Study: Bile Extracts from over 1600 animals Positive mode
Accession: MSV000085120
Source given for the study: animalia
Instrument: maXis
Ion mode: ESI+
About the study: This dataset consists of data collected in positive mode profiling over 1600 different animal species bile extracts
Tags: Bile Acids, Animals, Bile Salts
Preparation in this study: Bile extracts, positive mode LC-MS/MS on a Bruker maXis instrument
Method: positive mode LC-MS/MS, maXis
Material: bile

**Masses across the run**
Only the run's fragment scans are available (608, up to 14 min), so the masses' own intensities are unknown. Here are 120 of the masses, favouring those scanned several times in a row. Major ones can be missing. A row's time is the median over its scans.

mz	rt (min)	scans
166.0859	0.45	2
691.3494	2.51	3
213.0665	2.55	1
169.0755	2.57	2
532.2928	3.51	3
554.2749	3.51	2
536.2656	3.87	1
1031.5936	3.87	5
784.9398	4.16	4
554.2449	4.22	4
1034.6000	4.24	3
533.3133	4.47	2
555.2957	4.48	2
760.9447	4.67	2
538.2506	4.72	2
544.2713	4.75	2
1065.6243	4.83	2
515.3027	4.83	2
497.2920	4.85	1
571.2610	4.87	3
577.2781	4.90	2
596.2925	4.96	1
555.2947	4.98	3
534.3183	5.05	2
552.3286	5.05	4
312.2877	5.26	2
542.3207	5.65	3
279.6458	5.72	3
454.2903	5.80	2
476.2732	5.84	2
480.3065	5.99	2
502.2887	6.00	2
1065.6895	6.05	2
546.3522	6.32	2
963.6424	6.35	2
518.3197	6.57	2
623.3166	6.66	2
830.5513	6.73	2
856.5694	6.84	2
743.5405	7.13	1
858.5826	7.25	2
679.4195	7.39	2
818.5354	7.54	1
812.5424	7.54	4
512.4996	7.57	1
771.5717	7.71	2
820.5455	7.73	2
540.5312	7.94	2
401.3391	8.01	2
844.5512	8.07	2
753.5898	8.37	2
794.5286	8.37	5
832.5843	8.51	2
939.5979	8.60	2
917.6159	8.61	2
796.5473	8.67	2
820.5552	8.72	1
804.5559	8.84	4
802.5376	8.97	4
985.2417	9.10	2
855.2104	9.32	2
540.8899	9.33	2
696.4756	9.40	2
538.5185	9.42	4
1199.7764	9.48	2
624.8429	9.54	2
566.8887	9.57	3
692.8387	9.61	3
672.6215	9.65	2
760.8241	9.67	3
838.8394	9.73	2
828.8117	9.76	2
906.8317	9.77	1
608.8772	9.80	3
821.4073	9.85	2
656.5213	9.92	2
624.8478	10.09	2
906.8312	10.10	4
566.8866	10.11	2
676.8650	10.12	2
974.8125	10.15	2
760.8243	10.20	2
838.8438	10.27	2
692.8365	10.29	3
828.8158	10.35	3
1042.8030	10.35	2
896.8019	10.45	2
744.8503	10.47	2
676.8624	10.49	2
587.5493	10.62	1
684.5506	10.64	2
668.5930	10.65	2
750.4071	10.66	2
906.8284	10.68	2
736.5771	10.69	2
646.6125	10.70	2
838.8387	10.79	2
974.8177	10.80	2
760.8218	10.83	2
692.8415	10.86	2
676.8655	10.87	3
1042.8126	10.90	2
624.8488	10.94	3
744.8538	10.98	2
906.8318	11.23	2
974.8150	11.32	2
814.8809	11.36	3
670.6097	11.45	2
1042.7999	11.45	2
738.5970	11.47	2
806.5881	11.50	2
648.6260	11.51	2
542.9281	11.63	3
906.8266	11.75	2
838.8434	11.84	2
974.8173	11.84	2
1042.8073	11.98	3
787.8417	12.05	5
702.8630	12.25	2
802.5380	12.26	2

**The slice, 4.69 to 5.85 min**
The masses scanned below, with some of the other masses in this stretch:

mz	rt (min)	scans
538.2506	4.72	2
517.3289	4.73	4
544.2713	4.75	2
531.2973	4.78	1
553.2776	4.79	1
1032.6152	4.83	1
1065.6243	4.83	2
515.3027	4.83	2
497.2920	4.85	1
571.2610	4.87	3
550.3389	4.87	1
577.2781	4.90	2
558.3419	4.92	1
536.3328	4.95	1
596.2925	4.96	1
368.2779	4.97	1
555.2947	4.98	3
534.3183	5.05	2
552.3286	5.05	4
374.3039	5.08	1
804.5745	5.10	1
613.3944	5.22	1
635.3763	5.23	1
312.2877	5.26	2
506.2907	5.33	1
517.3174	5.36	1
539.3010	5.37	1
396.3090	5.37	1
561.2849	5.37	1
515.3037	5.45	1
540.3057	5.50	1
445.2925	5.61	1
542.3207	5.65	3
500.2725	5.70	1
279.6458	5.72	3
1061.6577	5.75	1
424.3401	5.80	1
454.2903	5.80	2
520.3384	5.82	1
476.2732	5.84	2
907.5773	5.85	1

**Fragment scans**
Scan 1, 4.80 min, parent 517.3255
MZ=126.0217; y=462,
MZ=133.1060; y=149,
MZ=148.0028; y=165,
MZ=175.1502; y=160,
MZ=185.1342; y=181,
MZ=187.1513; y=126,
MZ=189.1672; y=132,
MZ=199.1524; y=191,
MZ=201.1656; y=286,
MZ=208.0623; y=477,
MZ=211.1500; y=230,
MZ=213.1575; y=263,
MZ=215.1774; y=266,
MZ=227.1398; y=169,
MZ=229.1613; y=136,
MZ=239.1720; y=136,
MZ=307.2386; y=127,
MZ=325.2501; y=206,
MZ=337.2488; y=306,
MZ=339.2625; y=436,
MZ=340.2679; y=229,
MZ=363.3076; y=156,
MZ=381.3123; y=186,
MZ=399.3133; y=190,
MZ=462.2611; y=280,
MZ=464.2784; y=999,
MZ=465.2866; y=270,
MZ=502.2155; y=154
Best ion formula, uncertain: C26H49N2O6S+. This scan alone may not settle the call.
Fragment ions: 126.0217 C2H8NO3S+ | 175.1502 C10H23S+ | 185.1342 C11H21S+ | 187.1513 C11H23S+ | 189.1672 C11H25S+ | 201.1656 C12H25S+ | 208.0623 C7H14NO4S+ | 211.1500 C13H23S+ | 213.1575 C11H21N2O2+ | 215.1774 C16H23+ | 229.1613 C13H25OS+ | 325.2501 C23H33O+ | 339.2625 C19H35N2O3+ | 340.2679 C20H38NOS+ | 381.3123 C22H41N2O3+ | 464.2784 C26H42NO4S+ | 465.2866 C26H43NO4S+•

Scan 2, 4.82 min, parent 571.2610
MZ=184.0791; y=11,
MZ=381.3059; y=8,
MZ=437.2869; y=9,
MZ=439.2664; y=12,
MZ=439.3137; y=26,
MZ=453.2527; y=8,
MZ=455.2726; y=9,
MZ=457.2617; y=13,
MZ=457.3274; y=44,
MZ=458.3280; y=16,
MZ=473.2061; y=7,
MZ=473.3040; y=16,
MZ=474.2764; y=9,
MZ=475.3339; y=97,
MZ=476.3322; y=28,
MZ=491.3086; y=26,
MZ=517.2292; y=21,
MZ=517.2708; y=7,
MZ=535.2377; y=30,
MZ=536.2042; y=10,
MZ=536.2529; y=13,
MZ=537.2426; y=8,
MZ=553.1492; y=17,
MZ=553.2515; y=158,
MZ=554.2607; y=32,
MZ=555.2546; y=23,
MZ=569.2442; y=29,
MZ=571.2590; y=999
Best ion formula, uncertain: C28H40N2NaO9+.

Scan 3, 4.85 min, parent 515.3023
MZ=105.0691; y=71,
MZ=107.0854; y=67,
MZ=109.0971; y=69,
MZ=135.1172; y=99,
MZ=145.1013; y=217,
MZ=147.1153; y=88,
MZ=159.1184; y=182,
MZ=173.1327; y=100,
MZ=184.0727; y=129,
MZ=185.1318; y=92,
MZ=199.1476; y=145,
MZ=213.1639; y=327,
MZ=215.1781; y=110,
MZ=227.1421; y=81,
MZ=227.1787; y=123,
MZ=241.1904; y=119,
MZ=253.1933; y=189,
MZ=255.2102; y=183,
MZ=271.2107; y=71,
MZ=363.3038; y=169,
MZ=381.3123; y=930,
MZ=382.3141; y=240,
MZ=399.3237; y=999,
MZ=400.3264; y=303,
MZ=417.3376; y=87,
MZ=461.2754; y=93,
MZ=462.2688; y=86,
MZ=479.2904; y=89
Ion formula C27H47O7S+; adduct and structure open. Some main peaks are unassigned, so the spectrum may be mixed.

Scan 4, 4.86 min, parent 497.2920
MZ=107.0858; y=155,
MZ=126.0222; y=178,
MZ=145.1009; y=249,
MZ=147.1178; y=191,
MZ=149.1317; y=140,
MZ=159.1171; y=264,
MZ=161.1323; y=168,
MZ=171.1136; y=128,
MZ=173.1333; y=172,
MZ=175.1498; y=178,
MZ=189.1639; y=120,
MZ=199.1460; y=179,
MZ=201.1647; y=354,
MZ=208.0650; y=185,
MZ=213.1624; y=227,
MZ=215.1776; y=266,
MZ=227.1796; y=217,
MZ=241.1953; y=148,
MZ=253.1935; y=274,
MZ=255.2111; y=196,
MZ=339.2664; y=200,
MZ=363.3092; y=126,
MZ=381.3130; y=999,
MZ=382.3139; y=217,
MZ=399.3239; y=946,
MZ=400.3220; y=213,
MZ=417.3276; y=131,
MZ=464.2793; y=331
Ion formula C27H45O6S+; adduct and structure open. Class: Steroids and steroid derivatives.
Fragment ions: 107.0858 C8H11+ | 145.1009 C11H13+ | 149.1317 C11H17+ | 159.1171 C12H15+ | 161.1323 C12H17+ | 175.1498 C10H23S+ | 189.1639 C14H21+ | 199.1460 C15H19+ | 201.1647 C12H25S+ | 213.1624 C16H21+ | 215.1776 C16H23+ | 227.1796 C17H23+ | 241.1953 C18H25+ | 253.1935 C19H25+ | 339.2664 C24H35O+ | 399.3239 C27H43O2+

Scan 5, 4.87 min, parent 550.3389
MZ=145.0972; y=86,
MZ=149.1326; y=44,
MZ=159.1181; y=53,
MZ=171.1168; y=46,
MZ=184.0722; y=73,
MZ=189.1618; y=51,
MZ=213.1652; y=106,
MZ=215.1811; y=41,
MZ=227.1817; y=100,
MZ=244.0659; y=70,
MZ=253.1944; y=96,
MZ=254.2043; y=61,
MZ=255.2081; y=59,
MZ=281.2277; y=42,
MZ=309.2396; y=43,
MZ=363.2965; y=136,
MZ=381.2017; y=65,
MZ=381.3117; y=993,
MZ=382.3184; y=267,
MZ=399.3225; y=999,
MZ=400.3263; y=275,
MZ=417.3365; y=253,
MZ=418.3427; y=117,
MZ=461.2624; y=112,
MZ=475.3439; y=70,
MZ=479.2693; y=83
Ion formula C27H52NO8S+; adduct and structure open.

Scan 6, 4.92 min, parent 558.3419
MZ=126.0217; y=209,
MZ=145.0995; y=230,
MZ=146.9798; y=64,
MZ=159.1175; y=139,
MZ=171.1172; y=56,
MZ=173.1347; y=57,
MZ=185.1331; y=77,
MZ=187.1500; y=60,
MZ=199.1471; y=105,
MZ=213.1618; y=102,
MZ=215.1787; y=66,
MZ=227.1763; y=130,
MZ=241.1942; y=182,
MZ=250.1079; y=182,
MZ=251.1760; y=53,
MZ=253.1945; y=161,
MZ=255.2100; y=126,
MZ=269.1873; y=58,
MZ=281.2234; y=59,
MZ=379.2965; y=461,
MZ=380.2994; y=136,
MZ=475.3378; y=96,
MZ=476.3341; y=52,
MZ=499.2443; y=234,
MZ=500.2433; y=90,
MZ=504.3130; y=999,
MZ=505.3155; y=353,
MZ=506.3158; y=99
Ion C29H52NO7S+, likely [M+H]+ of C29H51NO7S; structure open. Class: Steroids and steroid derivatives. This scan alone may not settle the call.
Fragment ions: 126.0217 C2H8NO3S+ | 145.0995 C11H13+ | 171.1172 C13H15+ | 173.1347 C10H21S+ | 187.1500 C11H23S+ | 199.1471 C15H19+ | 213.1618 C16H21+ | 215.1787 C16H23+ | 241.1942 C18H25+ | 253.1945 C19H25+ | 255.2100 C19H27+ | 269.1873 C19H25O+ | 281.2234 C21H29+ | 379.2965 C27H39O+ | 475.3378 C29H47O5+ | 476.3341 C28H46NO5+ | 504.3130 C29H46NO4S+
Possible structures for C29H51NO7S [M+H]+ (probability): CC(CCC(O)C(C)C(=O)NCCS(=O)(=O)O)C1CCC2C3C(O)CC4CC(O)CCC4(C)C3CCC12C (in silico): 0.15 | something else: 0.85

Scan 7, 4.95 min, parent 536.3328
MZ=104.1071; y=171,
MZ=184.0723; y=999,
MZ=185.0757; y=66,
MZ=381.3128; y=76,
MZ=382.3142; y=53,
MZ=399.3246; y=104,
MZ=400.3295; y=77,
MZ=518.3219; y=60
Probably PC 18:1, C26H50NO8P, as [M+H]+.
Fragment ions: 104.1071 C5H14NO+ | 184.0723 C5H15NO4P+ | 381.3128 C20H46O4P+ | 518.3219 C26H49NO7P+

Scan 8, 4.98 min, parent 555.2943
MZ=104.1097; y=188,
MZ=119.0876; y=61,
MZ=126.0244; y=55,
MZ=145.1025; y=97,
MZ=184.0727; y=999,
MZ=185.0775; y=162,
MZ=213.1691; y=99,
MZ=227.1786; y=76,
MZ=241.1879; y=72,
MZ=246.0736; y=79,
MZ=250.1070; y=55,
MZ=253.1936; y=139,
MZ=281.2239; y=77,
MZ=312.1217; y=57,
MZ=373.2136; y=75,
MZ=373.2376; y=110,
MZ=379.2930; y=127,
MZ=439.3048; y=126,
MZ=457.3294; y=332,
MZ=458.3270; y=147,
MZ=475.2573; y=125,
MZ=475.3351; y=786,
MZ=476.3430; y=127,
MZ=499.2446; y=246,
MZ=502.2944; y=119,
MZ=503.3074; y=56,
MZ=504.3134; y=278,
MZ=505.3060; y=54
Neutral losses: SO3 to 475.3351.

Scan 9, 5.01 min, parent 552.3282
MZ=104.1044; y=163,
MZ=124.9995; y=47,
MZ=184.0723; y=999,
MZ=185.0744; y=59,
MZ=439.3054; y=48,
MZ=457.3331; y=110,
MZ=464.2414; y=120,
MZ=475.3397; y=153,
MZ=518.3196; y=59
Best ion formula, uncertain: C26H51NO9P+. Class: Glycerophospholipids.
Fragment ions: 124.9995 C2H6O4P+ | 184.0723 C5H15NO4P+ | 439.3054 C25H43O6+ | 464.2414 C21H39NO8P+

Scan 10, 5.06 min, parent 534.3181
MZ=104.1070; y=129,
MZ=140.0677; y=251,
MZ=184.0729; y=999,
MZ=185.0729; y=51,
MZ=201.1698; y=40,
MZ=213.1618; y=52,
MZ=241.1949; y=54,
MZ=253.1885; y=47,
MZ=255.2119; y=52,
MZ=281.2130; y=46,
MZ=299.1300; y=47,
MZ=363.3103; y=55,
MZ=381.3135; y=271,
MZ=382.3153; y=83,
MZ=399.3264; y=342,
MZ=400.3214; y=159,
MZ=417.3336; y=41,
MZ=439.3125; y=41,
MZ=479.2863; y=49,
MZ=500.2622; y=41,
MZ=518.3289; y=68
Best ion formula, uncertain: C26H49NO8P+. Class: Glycerophospholipids.
Fragment ions: 104.1070 C5H14NO+ | 184.0729 C5H15NO4P+ | 213.1618 C16H21+ | 241.1949 C18H25+ | 363.3103 C20H43O5+

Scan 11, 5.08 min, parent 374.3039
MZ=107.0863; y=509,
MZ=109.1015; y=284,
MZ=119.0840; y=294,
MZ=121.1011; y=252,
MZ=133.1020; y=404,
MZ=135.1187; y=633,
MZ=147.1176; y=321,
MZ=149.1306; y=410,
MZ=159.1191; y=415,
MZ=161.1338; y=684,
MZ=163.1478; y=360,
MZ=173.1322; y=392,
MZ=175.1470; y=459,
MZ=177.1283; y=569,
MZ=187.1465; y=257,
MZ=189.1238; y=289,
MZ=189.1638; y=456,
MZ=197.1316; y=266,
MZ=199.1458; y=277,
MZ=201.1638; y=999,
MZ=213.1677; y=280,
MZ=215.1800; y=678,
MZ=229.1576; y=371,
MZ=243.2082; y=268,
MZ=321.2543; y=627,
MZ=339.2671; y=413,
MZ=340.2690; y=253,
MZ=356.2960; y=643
Best ion formula, uncertain: C24H40NO2+.
Fragment ions: 109.1015 C8H13+ | 119.0840 C9H11+ | 121.1011 C9H13+ | 149.1306 C11H17+ | 163.1478 C12H19+ | 173.1322 C13H17+ | 175.1470 C13H19+ | 187.1465 C14H19+ | 189.1638 C14H21+ | 197.1316 C15H17+ | 199.1458 C15H19+ | 201.1638 C15H21+ | 215.1800 C16H23+ | 229.1576 C16H21O+ | 243.2082 C18H27+ | 321.2543 C24H33+ | 339.2671 C24H35O+
Possible structures (probability): CC(CCC(N)=O)C1CCC2C3CC=C4CC(O)CCC4(C)C3CCC12C as [M+H]+: 0.18 | CC(CCC(N)=O)C1CCC2C3C(O)CC4CC(O)CCC4(C)C3CCC12C as [M+H-H2O]+: 0.05 | CC(CCC(N)=O)C1CCC2C3CC(O)C4CC(O)CCC4(C)C3CCC12C as [M+H-H2O]+ (in silico): 0.04 | something else: 0.73

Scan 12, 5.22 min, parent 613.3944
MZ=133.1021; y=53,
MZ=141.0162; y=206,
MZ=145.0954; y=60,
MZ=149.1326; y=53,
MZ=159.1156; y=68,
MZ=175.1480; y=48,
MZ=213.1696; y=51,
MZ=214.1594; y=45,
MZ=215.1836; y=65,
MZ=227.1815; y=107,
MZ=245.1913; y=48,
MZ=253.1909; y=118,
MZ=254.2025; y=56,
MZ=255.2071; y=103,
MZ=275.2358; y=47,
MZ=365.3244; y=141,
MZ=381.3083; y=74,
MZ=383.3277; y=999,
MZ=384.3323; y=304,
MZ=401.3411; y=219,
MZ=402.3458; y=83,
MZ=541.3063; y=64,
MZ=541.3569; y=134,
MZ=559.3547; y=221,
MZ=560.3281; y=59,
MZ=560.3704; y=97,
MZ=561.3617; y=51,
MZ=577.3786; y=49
Best ion formula, uncertain: C33H57O10+. This scan alone may not settle the call.

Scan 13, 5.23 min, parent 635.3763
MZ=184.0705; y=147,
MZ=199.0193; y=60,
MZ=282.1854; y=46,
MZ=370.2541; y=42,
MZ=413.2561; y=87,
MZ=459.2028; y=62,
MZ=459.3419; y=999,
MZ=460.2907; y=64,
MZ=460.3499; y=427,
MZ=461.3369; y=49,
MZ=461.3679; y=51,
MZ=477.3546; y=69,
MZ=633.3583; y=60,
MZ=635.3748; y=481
Ion C33H56NaO10+, likely [M+Na]+ of C33H56O10; structure open. Class: Steroids and steroid derivatives.
Fragment ions: 199.0193 C6H8NaO6+ | 459.3419 C27H48NaO4+ | 635.3748 precursor
Possible structures for C33H56O10 [M+Na]+ (probability): cholestane-3,7,12,25-tetrol-3-glucuronide, CC(CCCC(C)(C)O)C1CCC2C3C(O)CC4CC(OC5OC(C(=O)O)C(O)C(O)C5O)CCC4(C)C3CC(O)C12C: 0.17 | CC(C)CC(CC(C)C1CCC2C3C(O)CC4CC(O)CCC4(C)C3CC(O)C12C)OC1OC(C(=O)O)C(O)C(O)C1O: 0.03 | something else: 0.80

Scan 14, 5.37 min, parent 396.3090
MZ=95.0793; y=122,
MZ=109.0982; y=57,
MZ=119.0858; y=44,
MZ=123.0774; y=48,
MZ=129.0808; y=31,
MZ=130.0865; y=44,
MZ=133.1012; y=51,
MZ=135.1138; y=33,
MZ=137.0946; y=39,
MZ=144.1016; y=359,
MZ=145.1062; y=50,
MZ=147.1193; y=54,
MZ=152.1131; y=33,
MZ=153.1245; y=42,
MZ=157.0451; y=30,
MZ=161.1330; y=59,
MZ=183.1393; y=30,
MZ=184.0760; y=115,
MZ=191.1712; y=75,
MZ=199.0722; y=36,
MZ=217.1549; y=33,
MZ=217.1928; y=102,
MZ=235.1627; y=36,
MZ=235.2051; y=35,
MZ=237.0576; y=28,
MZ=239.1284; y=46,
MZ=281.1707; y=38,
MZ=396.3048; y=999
Small ions: 133.1012 C10H13+, 130.0865 C6H12NO2+, 119.0858 C9H11+.

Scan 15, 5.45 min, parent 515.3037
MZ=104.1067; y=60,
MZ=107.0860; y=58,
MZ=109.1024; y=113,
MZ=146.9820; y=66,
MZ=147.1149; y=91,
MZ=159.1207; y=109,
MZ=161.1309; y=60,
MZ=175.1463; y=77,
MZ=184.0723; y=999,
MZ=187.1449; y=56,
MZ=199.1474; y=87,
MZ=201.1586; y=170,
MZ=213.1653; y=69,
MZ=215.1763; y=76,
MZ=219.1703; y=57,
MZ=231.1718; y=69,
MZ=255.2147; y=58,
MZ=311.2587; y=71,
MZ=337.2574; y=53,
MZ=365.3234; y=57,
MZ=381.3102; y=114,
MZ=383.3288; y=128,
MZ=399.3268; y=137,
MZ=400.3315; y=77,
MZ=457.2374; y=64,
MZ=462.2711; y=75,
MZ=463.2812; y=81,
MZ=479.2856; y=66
Small ions: 107.0860 C8H11+, 104.1067 C5H14NO+. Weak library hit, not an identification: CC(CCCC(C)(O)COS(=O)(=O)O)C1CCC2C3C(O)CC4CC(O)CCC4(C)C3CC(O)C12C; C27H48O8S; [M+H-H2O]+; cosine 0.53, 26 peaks.

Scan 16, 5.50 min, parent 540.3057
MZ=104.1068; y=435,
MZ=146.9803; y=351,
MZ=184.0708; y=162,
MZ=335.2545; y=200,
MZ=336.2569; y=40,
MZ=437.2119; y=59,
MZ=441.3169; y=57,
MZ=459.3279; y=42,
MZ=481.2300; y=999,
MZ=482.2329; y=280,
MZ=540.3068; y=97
Probably LPC 18:3, C26H48NO7P, as [M+Na]+.
Fragment ions: 104.1068 C5H14NO+ | 146.9803 C2H5NaO4P+ | 481.2300 C23H39NaO7P+ | 540.3068 precursor

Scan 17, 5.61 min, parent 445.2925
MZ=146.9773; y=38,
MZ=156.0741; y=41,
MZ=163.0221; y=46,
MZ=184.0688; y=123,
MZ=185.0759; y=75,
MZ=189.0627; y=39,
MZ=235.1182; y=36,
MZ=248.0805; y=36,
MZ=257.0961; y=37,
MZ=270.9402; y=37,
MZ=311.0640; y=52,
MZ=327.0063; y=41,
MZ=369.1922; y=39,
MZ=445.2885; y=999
Best ion formula, uncertain: C25H42NaO5+. This scan alone may not settle the call.

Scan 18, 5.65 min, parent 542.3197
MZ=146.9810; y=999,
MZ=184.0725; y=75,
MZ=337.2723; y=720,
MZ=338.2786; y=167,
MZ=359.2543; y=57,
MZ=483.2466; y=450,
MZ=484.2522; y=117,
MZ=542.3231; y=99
Ion C26H50NNaO7P+, likely [M+Na]+ of C26H50NO7P; structure open. Class: Glycerophospholipids.
Fragment ions: 146.9810 C2H5NaO4P+ | 483.2466 C23H41NaO7P+ | 542.3231 precursor

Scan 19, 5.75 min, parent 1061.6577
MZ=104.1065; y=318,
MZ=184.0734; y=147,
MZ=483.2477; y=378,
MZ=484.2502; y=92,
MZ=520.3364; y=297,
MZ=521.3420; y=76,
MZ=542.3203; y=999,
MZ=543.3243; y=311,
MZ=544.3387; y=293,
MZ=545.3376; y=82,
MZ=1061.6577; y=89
Best ion formula, uncertain: C52H100N2NaO14P2+. Some main peaks are unassigned, so the spectrum may be mixed.

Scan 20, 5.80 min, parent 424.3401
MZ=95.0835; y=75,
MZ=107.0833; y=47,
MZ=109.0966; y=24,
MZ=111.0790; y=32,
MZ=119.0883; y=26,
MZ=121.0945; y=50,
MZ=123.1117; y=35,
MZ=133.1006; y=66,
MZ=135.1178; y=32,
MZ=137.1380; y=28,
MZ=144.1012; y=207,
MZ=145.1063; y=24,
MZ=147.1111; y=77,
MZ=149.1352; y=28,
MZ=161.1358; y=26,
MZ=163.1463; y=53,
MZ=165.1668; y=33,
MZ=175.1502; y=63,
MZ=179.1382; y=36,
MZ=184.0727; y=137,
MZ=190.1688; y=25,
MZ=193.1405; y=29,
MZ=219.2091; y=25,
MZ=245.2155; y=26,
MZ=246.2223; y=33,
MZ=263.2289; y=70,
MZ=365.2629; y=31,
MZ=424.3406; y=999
Small ions: 147.1111 C6H15N2O2+, 133.1006 C10H13+.

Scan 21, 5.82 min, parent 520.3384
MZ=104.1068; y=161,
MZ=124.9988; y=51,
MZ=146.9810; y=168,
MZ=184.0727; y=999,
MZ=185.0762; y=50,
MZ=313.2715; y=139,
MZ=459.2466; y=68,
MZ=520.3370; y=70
Tentatively the lipid LPC 18:2 (C26H50NO7P, [M+H]+).
Fragment ions: 104.1068 C5H14NO+ | 124.9988 C2H6O4P+ | 184.0727 C5H15NO4P+ | 313.2715 C19H37O3+ | 520.3370 precursor

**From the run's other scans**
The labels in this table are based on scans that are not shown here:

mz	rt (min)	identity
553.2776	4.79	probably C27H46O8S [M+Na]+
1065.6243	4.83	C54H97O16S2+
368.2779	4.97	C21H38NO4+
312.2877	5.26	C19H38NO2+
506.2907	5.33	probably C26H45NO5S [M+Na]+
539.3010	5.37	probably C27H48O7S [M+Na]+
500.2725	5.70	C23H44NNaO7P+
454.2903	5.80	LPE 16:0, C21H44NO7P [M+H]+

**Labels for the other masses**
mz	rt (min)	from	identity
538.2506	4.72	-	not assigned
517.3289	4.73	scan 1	tentatively C26H49N2O6S+
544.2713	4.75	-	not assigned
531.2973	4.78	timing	probably [M+H]+ of the molecule that gives 553.2776 (C27H46O8S)
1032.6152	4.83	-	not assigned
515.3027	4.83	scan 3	probably C27H47O7S+ (the spectrum may be mixed)
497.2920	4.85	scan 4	C27H45O6S+
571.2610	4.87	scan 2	tentatively C28H40N2NaO9+
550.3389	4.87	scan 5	probably C27H52NO8S+
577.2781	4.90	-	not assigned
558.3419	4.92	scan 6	probably C29H51NO7S [M+H]+
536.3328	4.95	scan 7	likely PC 18:1, C26H50NO8P [M+H]+
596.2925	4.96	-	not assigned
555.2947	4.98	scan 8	not assigned
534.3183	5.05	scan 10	tentatively C26H49NO8P+
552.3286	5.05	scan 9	tentatively C26H51NO9P+
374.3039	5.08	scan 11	tentatively C24H40NO2+
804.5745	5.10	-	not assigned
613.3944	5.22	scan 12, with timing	probably [M+H]+ of the molecule that gives 635.3763 (C33H56O10)
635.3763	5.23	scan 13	probably C33H56O10 [M+Na]+
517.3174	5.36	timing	probably [M+H]+ of the molecule that gives 539.3010 (C27H48O7S)
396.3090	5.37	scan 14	not assigned
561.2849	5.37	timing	probably [M+2Na-H]+ of the molecule that gives 539.3010 (C27H48O7S)
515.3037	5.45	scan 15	not assigned
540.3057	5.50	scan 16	likely LPC 18:3, C26H48NO7P [M+Na]+
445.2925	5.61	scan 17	tentatively C25H42NaO5+
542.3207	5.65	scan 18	probably C26H50NO7P [M+Na]+
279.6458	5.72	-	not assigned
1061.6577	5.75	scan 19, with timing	probably [2M+Na]+ of the molecule that gives 520.3384 (tentatively LPC 18:2)
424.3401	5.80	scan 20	not assigned
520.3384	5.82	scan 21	tentatively LPC 18:2, C26H50NO7P [M+H]+
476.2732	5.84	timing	probably [M+Na]+ of the molecule that gives 454.2903 (LPE 16:0)
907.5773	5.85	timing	probably [2M+H]+ of the molecule that gives 454.2903 (LPE 16:0)

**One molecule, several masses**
- At 4.79 min, 2 masses probably come from one molecule, C27H46O8S: 553.2776 [M+Na]+ and 531.2973 [M+H]+.
- At 5.23 min, 2 masses probably come from one molecule, C33H56O10: 635.3763 [M+Na]+ and 613.3944 [M+H]+.
- At 5.37 min, 3 masses probably come from one molecule, C27H48O7S: 539.3010 [M+Na]+, 517.3174 [M+H]+ and 561.2849 [M+2Na-H]+.
- At 5.80 min, 3 masses probably come from one molecule, LPE 16:0 (C21H44NO7P): 454.2903 [M+H]+, 476.2732 [M+Na]+ and 907.5773 [2M+H]+.
- At 5.82 min, 2 masses probably come from one molecule, tentatively LPC 18:2 (C26H50NO7P): 520.3384 [M+H]+ and 1061.6577 [2M+Na]+.